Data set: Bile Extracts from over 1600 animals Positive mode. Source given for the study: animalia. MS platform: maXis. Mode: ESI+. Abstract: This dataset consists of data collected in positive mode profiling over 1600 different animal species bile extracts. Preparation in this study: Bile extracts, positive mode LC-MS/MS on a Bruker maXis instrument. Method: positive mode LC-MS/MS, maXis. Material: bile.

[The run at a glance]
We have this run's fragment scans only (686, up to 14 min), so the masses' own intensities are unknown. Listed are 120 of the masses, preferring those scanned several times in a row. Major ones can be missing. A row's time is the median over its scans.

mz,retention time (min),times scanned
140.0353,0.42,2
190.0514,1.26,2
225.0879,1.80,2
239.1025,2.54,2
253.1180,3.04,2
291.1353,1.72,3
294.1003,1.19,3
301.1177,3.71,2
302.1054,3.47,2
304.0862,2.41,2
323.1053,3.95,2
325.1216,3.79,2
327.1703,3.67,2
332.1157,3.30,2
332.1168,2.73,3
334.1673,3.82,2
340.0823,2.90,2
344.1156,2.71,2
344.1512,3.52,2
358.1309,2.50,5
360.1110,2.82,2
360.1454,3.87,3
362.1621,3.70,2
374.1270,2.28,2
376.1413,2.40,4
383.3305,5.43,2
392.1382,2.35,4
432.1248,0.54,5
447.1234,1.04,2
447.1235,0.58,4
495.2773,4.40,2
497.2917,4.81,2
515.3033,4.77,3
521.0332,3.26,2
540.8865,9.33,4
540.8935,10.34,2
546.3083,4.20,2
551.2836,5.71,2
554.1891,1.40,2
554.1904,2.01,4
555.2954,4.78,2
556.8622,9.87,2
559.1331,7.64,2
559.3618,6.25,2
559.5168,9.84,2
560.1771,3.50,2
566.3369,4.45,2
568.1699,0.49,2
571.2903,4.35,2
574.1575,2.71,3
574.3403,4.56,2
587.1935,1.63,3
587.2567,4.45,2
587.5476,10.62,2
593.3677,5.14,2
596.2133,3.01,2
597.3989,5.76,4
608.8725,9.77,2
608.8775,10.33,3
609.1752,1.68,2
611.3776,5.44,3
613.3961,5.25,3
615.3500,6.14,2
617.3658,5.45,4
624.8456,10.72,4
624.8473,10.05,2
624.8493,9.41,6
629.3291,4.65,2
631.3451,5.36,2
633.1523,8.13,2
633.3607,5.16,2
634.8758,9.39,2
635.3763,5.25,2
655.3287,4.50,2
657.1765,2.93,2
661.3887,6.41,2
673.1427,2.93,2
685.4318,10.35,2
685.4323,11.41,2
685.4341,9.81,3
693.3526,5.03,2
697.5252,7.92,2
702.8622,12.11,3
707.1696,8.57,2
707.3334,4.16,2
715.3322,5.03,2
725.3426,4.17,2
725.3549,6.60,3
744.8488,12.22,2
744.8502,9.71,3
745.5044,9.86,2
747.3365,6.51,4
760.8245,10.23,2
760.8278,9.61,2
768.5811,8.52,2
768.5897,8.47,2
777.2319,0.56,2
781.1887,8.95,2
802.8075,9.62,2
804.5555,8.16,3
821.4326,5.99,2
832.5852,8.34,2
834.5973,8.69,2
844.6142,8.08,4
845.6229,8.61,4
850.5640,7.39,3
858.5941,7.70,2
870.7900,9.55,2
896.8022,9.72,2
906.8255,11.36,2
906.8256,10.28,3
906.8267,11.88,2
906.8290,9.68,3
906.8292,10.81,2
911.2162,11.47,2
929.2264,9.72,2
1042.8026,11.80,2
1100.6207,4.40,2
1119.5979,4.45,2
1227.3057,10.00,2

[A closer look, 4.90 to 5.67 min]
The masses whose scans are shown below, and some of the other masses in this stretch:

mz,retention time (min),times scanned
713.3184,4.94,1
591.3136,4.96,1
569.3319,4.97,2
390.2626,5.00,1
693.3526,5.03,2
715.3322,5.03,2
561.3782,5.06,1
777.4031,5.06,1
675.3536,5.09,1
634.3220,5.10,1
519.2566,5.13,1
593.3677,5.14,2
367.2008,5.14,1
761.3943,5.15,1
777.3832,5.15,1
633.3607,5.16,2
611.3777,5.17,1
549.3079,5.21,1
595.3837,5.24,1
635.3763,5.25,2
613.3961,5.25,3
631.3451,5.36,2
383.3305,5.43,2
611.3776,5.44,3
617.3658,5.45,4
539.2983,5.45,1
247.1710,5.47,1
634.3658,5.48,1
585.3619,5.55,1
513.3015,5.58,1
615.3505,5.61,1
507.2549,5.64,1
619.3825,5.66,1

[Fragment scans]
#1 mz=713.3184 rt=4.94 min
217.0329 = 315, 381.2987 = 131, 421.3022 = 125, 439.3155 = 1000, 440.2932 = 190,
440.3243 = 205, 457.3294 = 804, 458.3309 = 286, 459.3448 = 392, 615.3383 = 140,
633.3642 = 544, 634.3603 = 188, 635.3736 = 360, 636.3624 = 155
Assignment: Neutral losses: SO3 to 633.3642, H3PO4 to 615.3383. No confident formula. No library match.

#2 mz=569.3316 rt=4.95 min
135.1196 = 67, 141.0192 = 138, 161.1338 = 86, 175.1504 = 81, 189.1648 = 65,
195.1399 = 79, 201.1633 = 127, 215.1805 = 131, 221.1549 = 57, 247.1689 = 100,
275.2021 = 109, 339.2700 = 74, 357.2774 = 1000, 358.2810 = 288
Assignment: C30H48O10, seen as [M+H]+. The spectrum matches 23-carboxy-7-hydroxy-24-norcholan-3-yl b-D-glucopyranosiduronic acid, CC(CCC(=O)O)C1CCC2C3C(O)CC4CC(OC5OC(C(=O)O)C(O)C(O)C5O)CCC4(C)C3CCC12C (MSI level 2). The spectrum does not separate it from CC(CCC(=O)O)C1CCC2C3CCC4CC(OC5OC(C(=O)O)C(O)C(O)C5O)CCC4(C)C3CC(O)C12C. Compound class: Lipids and lipid-like molecules / Steroids and steroid derivatives.
Peak assignments:
- m/z 141.0192 C6H5O4+
- m/z 161.1338 C12H17+
- m/z 189.1648 C14H21+
- m/z 201.1633 C15H21+
- m/z 215.1805 C16H23+
- m/z 221.1549 C14H21O2+
- m/z 247.1689 C16H23O2+
- m/z 275.2021 C18H27O2+
- m/z 339.2700 C24H35O+
- m/z 357.2774 C24H37O2+

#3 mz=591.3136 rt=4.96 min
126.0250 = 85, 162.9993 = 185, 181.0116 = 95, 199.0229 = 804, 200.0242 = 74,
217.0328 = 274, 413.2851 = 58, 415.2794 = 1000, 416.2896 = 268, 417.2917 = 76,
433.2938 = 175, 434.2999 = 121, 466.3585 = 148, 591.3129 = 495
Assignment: Comes out with scan 2, and together they fit one molecule, C30H48O10, as [M+H]+ there and [M+Na]+ here. That would make the ion C30H48NaO10+.
Peak assignments:
- m/z 162.9993 C6H4NaO4+
- m/z 415.2794 C24H40NaO4+ (loss of C6H8O6)
- m/z 591.3129 C30H48NaO10+ precursor
Candidates for C30H48O10 [M+Na]+, with the chance of each:
- chenodeoxycholoyl-24-O-(beta-glucuronate), CC(CCC(=O)OC1OC(C(=O)O)C(O)C(O)C1O)C1CCC2C3C(O)CC4CC(O)CCC4(C)C3CCC12C 0.18
- hyodeoxycholate 6-O-(beta-glucuronate), CC(CCC(=O)O)C1CCC2C3CC(OC4OC(C(=O)O)C(O)C(O)C4O)C4CC(O)CCC4(C)C3CCC12C 0.10
- CC(CCC(=O)O)C1CCC2C3C(O)CC4CC(OC5OC(C(=O)O)C(O)C(O)C5O)CCC4(C)C3CCC12C 0.07
- deoxycholoyl-24-O-(beta-glucuronate), CC(CCC(=O)OC1OC(C(=O)O)C(O)C(O)C1O)C1CCC2C3CCC4CC(O)CCC4(C)C3CC(O)C12C 0.07
- other 0.58

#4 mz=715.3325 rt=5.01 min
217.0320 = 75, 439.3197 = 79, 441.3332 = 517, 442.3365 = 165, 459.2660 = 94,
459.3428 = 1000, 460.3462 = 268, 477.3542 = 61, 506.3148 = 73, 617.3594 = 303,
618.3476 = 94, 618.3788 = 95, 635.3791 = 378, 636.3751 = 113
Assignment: Best ion formula, uncertain: C33H56NaO13S+. (p = 0.59). Likely class: Steroids and steroid derivatives.
Peak assignments:
- m/z 459.2660 C20H43O9S+
- m/z 617.3594 C33H54NaO9+ (loss of H2O4S)
- m/z 635.3791 C33H56NaO10+ (loss of SO3)

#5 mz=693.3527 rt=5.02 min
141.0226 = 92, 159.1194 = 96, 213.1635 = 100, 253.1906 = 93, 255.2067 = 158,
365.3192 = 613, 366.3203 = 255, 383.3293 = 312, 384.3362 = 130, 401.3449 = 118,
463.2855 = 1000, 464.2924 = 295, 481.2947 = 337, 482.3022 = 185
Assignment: Likely formula C33H56O13S ([M+H]+, ion C33H57O13S+). (p = 0.71). Likely class: Steroids and steroid derivatives. A better scan would help confirm this.
Peak assignments:
- m/z 141.0226 C3H9O4S+
- m/z 159.1194 C9H19S+
- m/z 213.1635 C16H21+
- m/z 365.3192 C27H41+
- m/z 383.3293 C27H43O+
- m/z 401.3449 C24H49O2S+

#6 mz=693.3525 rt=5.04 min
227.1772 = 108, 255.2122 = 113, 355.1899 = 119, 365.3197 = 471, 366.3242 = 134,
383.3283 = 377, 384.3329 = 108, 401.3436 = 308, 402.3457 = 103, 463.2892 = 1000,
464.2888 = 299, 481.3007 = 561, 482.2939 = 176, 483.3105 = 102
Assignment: Likely formula C33H56O13S ([M+H]+, ion C33H57O13S+). (p = 0.71). Likely class: Steroids and steroid derivatives. A better scan would help confirm this.
Peak assignments:
- m/z 227.1772 C17H23+
- m/z 383.3283 C27H43O+

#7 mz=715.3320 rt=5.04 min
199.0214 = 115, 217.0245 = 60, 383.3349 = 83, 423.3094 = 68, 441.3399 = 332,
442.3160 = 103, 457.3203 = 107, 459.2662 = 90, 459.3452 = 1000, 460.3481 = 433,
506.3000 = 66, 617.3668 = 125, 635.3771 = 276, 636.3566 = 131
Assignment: Elutes with scan 5, and the two masses fit one molecule, C33H56O13S, as [M+H]+ there and [M+Na]+ here. So this ion is probably C33H56NaO13S+.
Peak assignments:
- m/z 383.3349 C24H47OS+
- m/z 617.3668 C33H54NaO9+ (loss of H2O4S)
- m/z 635.3771 C33H56NaO10+ (loss of SO3)

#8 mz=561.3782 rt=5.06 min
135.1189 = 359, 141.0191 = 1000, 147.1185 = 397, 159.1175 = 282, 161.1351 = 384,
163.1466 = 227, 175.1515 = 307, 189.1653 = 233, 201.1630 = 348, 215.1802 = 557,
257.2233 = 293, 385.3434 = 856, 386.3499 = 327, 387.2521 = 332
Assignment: Best ion formula, uncertain: C33H53O7+. (p = 0.53).
Peak assignments:
- m/z 141.0191 C6H5O4+
- m/z 159.1175 C12H15+
- m/z 163.1466 C12H19+
- m/z 189.1653 C14H21+
- m/z 201.1630 C15H21+
- m/z 215.1802 C16H23+
- m/z 385.3434 C27H45O+ (loss of C6H8O6)
- m/z 387.2521 C24H35O4+ (loss of C9H18O3)

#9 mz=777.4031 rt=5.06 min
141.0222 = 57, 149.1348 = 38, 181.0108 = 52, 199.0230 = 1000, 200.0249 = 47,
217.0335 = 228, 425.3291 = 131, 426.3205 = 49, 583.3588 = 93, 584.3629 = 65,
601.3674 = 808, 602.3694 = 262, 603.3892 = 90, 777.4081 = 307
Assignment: Best ion formula, uncertain: C39H62NaO14+. (p = 0.65). Likely class: Steroids and steroid derivatives.
Peak assignments:
- m/z 181.0108 C6H6NaO5+
- m/z 199.0230 C8H7O6+
- m/z 425.3291 C25H45O5+
- m/z 601.3674 C33H54NaO8+ (loss of C6H8O6)
- m/z 777.4081 C39H62NaO14+ precursor

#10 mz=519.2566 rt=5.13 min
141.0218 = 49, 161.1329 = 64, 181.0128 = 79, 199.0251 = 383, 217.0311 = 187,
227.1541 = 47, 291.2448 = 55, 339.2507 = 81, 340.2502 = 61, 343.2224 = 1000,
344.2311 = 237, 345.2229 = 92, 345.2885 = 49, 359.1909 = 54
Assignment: Best ion formula, uncertain: C26H40NaO9+. (p = 0.60).
Peak assignments:
- m/z 161.1329 C12H17+
- m/z 181.0128 C8H5O5+
- m/z 199.0251 C8H7O6+
- m/z 217.0311 C6H10NaO7+
- m/z 343.2224 C20H32NaO3+ (loss of C6H8O6)

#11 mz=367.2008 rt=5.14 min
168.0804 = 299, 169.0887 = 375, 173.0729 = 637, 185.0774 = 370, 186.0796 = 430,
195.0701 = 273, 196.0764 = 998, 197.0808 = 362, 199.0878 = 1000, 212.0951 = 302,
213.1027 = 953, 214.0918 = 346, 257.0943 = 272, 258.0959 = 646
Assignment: Best ion formula, uncertain: C22H27N2O3+. (p = 0.69).
Peak assignments:
- m/z 168.0804 C12H10N+ (loss of C10H17NO3)
- m/z 196.0764 C13H10NO+ (loss of C9H17NO2)
- m/z 199.0878 C12H11N2O+ (loss of C10H16O2)
- m/z 213.1027 C13H13N2O+ (loss of C9H14O2)
- m/z 257.0943 C19H13O+

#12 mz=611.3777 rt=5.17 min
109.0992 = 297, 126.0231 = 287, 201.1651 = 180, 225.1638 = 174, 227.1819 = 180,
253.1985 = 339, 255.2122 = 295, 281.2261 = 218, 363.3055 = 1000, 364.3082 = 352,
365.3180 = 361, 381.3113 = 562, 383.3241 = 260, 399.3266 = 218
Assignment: Best ion formula, uncertain: C33H55O10+. This ion alone may not settle the call.

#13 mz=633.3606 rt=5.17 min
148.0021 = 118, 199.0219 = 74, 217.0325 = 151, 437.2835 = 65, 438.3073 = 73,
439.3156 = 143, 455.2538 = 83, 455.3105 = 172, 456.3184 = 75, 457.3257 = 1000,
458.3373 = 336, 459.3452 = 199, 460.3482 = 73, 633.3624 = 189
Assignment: Best ion formula, uncertain: C35H53O10+. A better scan would help confirm this. Much of the strong signal is not assigned to this ion.

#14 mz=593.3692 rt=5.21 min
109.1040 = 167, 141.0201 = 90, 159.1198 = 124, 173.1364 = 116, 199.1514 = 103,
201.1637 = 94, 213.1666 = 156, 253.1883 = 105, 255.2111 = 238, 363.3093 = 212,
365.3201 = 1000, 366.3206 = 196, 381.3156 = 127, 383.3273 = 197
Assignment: Best ion formula, uncertain: C33H53O9+. (p = 0.71).
Peak assignments:
- m/z 201.1637 C15H21+
- m/z 255.2111 C19H27+
- m/z 363.3093 C20H43O5+
- m/z 365.3201 C27H41+
- m/z 381.3156 C27H41O+
- m/z 383.3273 C27H43O+

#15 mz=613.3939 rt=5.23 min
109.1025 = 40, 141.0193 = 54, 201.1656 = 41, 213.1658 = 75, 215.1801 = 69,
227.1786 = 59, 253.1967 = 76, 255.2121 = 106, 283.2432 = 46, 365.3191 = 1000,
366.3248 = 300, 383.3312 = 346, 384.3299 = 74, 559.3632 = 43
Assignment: Likely formula C33H56O10 ([M+H]+, ion C33H57O10+). Much of the strong signal is not assigned to this ion.

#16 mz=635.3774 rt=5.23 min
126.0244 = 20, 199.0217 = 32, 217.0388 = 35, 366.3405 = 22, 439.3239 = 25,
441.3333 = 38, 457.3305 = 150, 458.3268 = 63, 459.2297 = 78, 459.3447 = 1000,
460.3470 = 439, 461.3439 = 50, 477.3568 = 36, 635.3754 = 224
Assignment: Elutes with scan 15, and the two masses fit one molecule, C33H56O10, as [M+H]+ there and [M+Na]+ here. The ion is then C33H56NaO10+.
Peak assignments:
- m/z 459.3447 C27H48NaO4+ (loss of C6H8O6)
- m/z 635.3754 C33H56NaO10+ precursor
Candidates for C33H56O10 [M+Na]+, with the chance of each:
- cholestane-3,7,12,25-tetrol-3-glucuronide, CC(CCCC(C)(C)O)C1CCC2C3C(O)CC4CC(OC5OC(C(=O)O)C(O)C(O)C5O)CCC4(C)C3CC(O)C12C 0.17
- CC(C)CC(CC(C)C1CCC2C3C(O)CC4CC(O)CCC4(C)C3CC(O)C12C)OC1OC(C(=O)O)C(O)C(O)C1O 0.03
- other 0.80

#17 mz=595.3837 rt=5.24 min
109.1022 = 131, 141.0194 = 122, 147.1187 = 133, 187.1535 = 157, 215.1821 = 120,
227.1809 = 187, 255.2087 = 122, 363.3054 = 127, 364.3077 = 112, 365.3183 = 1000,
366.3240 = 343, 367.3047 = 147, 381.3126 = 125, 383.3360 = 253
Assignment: Elutes with scan 15, and the two masses fit one molecule, C33H56O10, as [M+H]+ there and [M+H-H2O]+ here. That would make the ion C33H55O9+.
Peak assignments:
- m/z 109.1022 C8H13+
- m/z 141.0194 C6H5O4+
- m/z 227.1809 C17H23+
- m/z 255.2087 C19H27+
- m/z 365.3183 C27H41+
- m/z 381.3126 C27H41O+

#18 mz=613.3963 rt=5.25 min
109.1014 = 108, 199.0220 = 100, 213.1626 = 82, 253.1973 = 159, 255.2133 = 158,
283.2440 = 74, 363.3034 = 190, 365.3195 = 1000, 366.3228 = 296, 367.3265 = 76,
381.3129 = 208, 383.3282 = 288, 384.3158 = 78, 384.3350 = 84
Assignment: Best ion formula, uncertain: C33H57O10+. A better scan would help confirm this. Much of the strong signal is not assigned to this ion.

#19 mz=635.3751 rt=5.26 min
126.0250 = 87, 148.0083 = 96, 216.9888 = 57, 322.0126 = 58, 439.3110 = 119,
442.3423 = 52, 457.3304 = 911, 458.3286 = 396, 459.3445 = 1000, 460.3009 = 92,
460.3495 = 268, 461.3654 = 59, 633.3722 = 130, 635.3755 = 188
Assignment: Appears at about the same time as scan 15, and the two masses fit one molecule, C33H56O10, as [M+H]+ there and [M+Na]+ here. That would make the ion C33H56NaO10+.
Peak assignments:
- m/z 459.3445 C27H48NaO4+ (loss of C6H8O6)
- m/z 461.3654 C29H49O4+ (loss of C4H7NaO6)
Candidates for C33H56O10 [M+Na]+, with the chance of each:
- cholestane-3,7,12,25-tetrol-3-glucuronide, CC(CCCC(C)(C)O)C1CCC2C3C(O)CC4CC(OC5OC(C(=O)O)C(O)C(O)C5O)CCC4(C)C3CC(O)C12C 0.14
- CC(C)CC(CC(C)C1CCC2C3C(O)CC4CC(O)CCC4(C)C3CC(O)C12C)OC1OC(C(=O)O)C(O)C(O)C1O 0.03
- other 0.83

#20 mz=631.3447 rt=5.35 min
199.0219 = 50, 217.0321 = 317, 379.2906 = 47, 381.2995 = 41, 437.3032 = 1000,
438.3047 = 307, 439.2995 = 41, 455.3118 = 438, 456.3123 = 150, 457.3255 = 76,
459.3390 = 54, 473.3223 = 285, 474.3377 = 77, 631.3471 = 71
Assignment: Likely formula C33H52O10 ([M+Na]+, ion C33H52NaO10+). (p = 0.82). Likely class: Steroids and steroid derivatives.
Peak assignments:
- m/z 455.3118 C27H44NaO4+ (loss of C6H8O6)
- m/z 457.3255 C27H46NaO4+ (loss of C6H6O6)
- m/z 631.3471 C33H52NaO10+ precursor

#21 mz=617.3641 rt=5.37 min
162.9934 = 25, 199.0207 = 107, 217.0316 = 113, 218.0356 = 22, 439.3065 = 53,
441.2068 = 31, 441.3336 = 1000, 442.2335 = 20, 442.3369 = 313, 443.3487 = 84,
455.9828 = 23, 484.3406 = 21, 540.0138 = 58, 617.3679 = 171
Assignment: Likely formula C33H54O9 ([M+Na]+, ion C33H54NaO9+). (p = 0.91). Likely class: Steroids and steroid derivatives. A better scan would help confirm this.
Peak assignments:
- m/z 199.0207 C6H8NaO6+
- m/z 217.0316 C6H10NaO7+
- m/z 441.3336 C27H46NaO3+ (loss of C6H8O6)
- m/z 617.3679 C33H54NaO9+ precursor

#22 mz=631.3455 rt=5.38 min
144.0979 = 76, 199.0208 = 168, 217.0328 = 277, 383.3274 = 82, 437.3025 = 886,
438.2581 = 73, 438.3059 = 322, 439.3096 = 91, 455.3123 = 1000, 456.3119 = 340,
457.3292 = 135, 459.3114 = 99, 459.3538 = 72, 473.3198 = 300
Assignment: Likely formula C33H52O10 ([M+Na]+, ion C33H52NaO10+). (p = 0.81). Likely class: Steroids and steroid derivatives.
Peak assignments:
- m/z 199.0208 C6H8NaO6+
- m/z 455.3123 C27H44NaO4+ (loss of C6H8O6)
- m/z 473.3198 C27H46NaO5+ (loss of C6H6O5)

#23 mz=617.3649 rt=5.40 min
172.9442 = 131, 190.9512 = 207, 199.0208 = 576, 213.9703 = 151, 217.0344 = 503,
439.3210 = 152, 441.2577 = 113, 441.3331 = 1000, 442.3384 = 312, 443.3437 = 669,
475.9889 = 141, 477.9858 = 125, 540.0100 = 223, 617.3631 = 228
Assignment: Best ion formula, uncertain: C33H54NaO9+. (p = 0.62). Likely class: Steroids and steroid derivatives.
Peak assignments:
- m/z 199.0208 C6H8NaO6+
- m/z 217.0344 C8H9O7+
- m/z 441.2577 C25H38NaO5+ (loss of C8H16O4)
- m/z 441.3331 C27H46NaO3+ (loss of C6H8O6)
- m/z 617.3631 C33H54NaO9+ precursor

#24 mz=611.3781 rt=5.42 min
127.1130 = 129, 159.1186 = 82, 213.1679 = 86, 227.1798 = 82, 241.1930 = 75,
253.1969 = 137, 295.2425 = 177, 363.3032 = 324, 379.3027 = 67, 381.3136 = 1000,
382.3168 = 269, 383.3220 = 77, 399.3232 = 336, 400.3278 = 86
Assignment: Best ion formula, uncertain: C33H55O10+. A better scan would help confirm this. (p = 0.80).
Peak assignments:
- m/z 127.1130 C8H15O+
- m/z 227.1798 C17H23+
- m/z 241.1930 C18H25+
- m/z 253.1969 C19H25+
- m/z 295.2425 C22H31+
- m/z 379.3027 C20H43O6+
- m/z 381.3136 C27H41O+
- m/z 399.3232 C27H43O2+

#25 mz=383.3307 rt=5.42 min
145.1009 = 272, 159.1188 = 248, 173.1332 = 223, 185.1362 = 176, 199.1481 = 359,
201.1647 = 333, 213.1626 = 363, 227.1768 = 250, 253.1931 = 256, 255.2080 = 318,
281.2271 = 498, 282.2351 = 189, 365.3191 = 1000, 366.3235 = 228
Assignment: Likely formula C27H46O3 ([M+H-2H2O]+, ion C27H43O+). (p = 0.78). Likely class: Steroids and steroid derivatives.
Peak assignments:
- m/z 145.1009 C11H13+
- m/z 173.1332 C13H17+
- m/z 199.1481 C15H19+ (loss of C12H24O)
- m/z 201.1647 C15H21+ (loss of C12H22O)
- m/z 213.1626 C16H21+ (loss of C11H22O)
- m/z 253.1931 C19H25+ (loss of C8H18O)
- m/z 255.2080 C19H27+ (loss of C8H16O)
- m/z 281.2271 C21H29+ (loss of C6H14O)
- m/z 365.3191 C27H41+ (loss of H2O)
Candidates for C27H46O3 [M+H-2H2O]+, with the chance of each:
- CC(C)=CCCC(C)C1CCC2C3C(O)CC4CC(O)CCC4(C)C3CC(O)C12C 0.11
- other 0.89

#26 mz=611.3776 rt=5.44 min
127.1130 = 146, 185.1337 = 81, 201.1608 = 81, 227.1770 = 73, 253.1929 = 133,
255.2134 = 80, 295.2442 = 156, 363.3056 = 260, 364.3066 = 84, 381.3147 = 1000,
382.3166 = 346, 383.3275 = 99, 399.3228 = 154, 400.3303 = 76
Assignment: Best ion formula, uncertain: C33H55O10+. A better scan would help confirm this. (p = 0.80).
Peak assignments:
- m/z 127.1130 C8H15O+
- m/z 185.1337 C14H17+
- m/z 227.1770 C17H23+
- m/z 253.1929 C19H25+
- m/z 295.2442 C22H31+
- m/z 381.3147 C27H41O+
- m/z 383.3275 C27H43O+
- m/z 399.3228 C27H43O2+

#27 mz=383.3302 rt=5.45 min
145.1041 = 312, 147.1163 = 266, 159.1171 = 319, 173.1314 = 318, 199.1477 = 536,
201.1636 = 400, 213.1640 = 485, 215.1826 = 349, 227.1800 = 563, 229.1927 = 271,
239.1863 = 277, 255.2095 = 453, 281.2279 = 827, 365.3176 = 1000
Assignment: Ion formula C27H43O+; adduct and structure open. (p = 1.00). Likely class: Steroids and steroid derivatives.
Peak assignments:
- m/z 147.1163 C11H15+
- m/z 159.1171 C12H15+
- m/z 173.1314 C13H17+
- m/z 199.1477 C15H19+ (loss of C12H24O)
- m/z 201.1636 C15H21+ (loss of C12H22O)
- m/z 213.1640 C16H21+ (loss of C11H22O)
- m/z 227.1800 C17H23+ (loss of C10H20O)
- m/z 229.1927 C17H25+ (loss of C10H18O)
- m/z 255.2095 C19H27+ (loss of C8H16O)
- m/z 281.2279 C21H29+ (loss of C6H14O)
- m/z 365.3176 C27H41+ (loss of H2O)

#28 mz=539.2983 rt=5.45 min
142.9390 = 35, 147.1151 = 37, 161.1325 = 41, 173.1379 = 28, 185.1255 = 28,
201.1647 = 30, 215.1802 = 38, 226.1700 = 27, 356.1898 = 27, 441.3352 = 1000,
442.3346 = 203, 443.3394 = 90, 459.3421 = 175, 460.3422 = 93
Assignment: Likely formula C27H48O7S ([M+Na]+, ion C27H48NaO7S+). (p = 0.96). Likely class: Steroids and steroid derivatives.
Peak assignments:
- m/z 161.1325 C12H17+
- m/z 441.3352 C27H46NaO3+ (loss of H2O4S)
- m/z 459.3421 C27H48NaO4+ (loss of SO3)

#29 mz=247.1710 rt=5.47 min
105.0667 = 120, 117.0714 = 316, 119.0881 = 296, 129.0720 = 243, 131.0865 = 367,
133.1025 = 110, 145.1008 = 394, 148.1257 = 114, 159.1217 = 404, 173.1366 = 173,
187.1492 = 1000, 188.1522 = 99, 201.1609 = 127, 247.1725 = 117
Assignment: Best ion formula, uncertain: C16H23O2+. Possibly formed in the source. (p = 0.74).
Peak assignments:
- m/z 131.0865 C10H11+ (loss of C6H12O2)
- m/z 133.1025 C10H13+ (loss of C6H10O2)
- m/z 145.1008 C11H13+ (loss of C5H10O2)
- m/z 187.1492 C14H19+ (loss of C2H4O2)

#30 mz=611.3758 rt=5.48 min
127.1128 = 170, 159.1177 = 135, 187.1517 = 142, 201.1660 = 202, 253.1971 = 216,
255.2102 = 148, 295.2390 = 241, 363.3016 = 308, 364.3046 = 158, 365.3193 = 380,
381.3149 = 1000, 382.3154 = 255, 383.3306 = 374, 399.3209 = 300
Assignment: Best ion formula, uncertain: C33H55O10+. A better scan would help confirm this. (p = 0.80).
Peak assignments:
- m/z 127.1128 C8H15O+
- m/z 159.1177 C12H15+
- m/z 253.1971 C19H25+
- m/z 255.2102 C19H27+
- m/z 295.2390 C22H31+
- m/z 365.3193 C27H41+
- m/z 381.3149 C27H41O+
- m/z 383.3306 C27H43O+

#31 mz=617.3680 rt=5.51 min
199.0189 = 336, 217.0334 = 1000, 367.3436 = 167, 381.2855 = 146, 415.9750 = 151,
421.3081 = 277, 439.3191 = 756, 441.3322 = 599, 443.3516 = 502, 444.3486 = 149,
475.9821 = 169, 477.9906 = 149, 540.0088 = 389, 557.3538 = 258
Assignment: Likely formula C33H54O9 ([M+Na]+, ion C33H54NaO9+). (p = 0.90). Likely class: Steroids and steroid derivatives. A better scan would help confirm this.
Peak assignments:
- m/z 381.2855 C19H41O7+
- m/z 421.3081 C27H42NaO2+ (loss of C6H12O7)
- m/z 441.3322 C27H46NaO3+ (loss of C6H8O6)

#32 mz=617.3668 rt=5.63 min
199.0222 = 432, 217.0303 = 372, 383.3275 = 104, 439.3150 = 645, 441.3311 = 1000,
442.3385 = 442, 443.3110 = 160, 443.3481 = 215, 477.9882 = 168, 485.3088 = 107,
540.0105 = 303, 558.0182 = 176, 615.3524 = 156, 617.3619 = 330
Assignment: Best ion formula, uncertain: C33H54NaO9+. A better scan would help confirm this. (p = 0.82).
Peak assignments:
- m/z 217.0303 C6H10NaO7+
- m/z 439.3150 C27H44NaO3+ (loss of C6H10O6)
- m/z 441.3311 C27H46NaO3+ (loss of C6H8O6)
- m/z 617.3619 C33H54NaO9+ precursor

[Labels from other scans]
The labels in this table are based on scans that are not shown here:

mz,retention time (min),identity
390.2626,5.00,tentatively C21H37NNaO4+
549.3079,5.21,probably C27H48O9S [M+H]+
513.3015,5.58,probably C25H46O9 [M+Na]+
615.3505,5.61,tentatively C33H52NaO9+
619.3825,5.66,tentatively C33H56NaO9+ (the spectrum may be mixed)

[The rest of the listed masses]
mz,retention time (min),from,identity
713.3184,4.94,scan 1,unassigned
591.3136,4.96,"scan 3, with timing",probably [M+Na]+ of the molecule that gives 569.3319 (C30H48O10)
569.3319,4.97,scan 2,"putatively 23-carboxy-7-hydroxy-24-norcholan-3-yl b-D-glucopyranosiduronic acid or an isomer, C30H48O10 [M+H]+"
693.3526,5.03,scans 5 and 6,probably C33H56O13S [M+H]+
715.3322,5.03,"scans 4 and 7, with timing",probably [M+Na]+ of the molecule that gives 693.3526 (C33H56O13S)
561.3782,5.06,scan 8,tentatively C33H53O7+
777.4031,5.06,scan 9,tentatively C39H62NaO14+
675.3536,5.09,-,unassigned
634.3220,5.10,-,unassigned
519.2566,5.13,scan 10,tentatively C26H40NaO9+
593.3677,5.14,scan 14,tentatively C33H53O9+
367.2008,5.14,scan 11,tentatively C22H27N2O3+
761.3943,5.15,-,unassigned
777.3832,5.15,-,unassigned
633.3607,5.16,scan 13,tentatively C35H53O10+ (the spectrum may be mixed)
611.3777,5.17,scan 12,tentatively C33H55O10+
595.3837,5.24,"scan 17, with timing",probably [M+H-H2O]+ of the molecule that gives 613.3961 (C33H56O10)
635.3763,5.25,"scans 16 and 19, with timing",probably [M+Na]+ of the molecule that gives 613.3961 (C33H56O10)
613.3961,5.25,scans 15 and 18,probably C33H56O10 [M+H]+ (the spectrum may be mixed)
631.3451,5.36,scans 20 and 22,probably C33H52O10 [M+Na]+
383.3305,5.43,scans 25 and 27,probably C27H46O3 [M+H-2H2O]+
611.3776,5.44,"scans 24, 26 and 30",tentatively C33H55O10+
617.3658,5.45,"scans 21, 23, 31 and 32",probably C33H54O9 [M+Na]+
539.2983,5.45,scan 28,probably C27H48O7S [M+Na]+
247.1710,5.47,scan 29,tentatively C16H23O2+
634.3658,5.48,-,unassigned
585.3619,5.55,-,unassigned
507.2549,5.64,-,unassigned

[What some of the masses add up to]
- At 4.97 min, 2 masses probably come from one molecule, putatively 23-carboxy-7-hydroxy-24-norcholan-3-yl b-D-glucopyranosiduronic acid or an isomer (C30H48O10): 569.3319 [M+H]+ and 591.3136 [M+Na]+.
- At 5.03 min, 2 masses probably come from one molecule, C33H56O13S: 693.3526 [M+H]+ and 715.3322 [M+Na]+.
- At 5.25 min, 3 masses probably come from one molecule, C33H56O10: 613.3961 [M+H]+, 635.3763 [M+Na]+ and 595.3837 [M+H-H2O]+.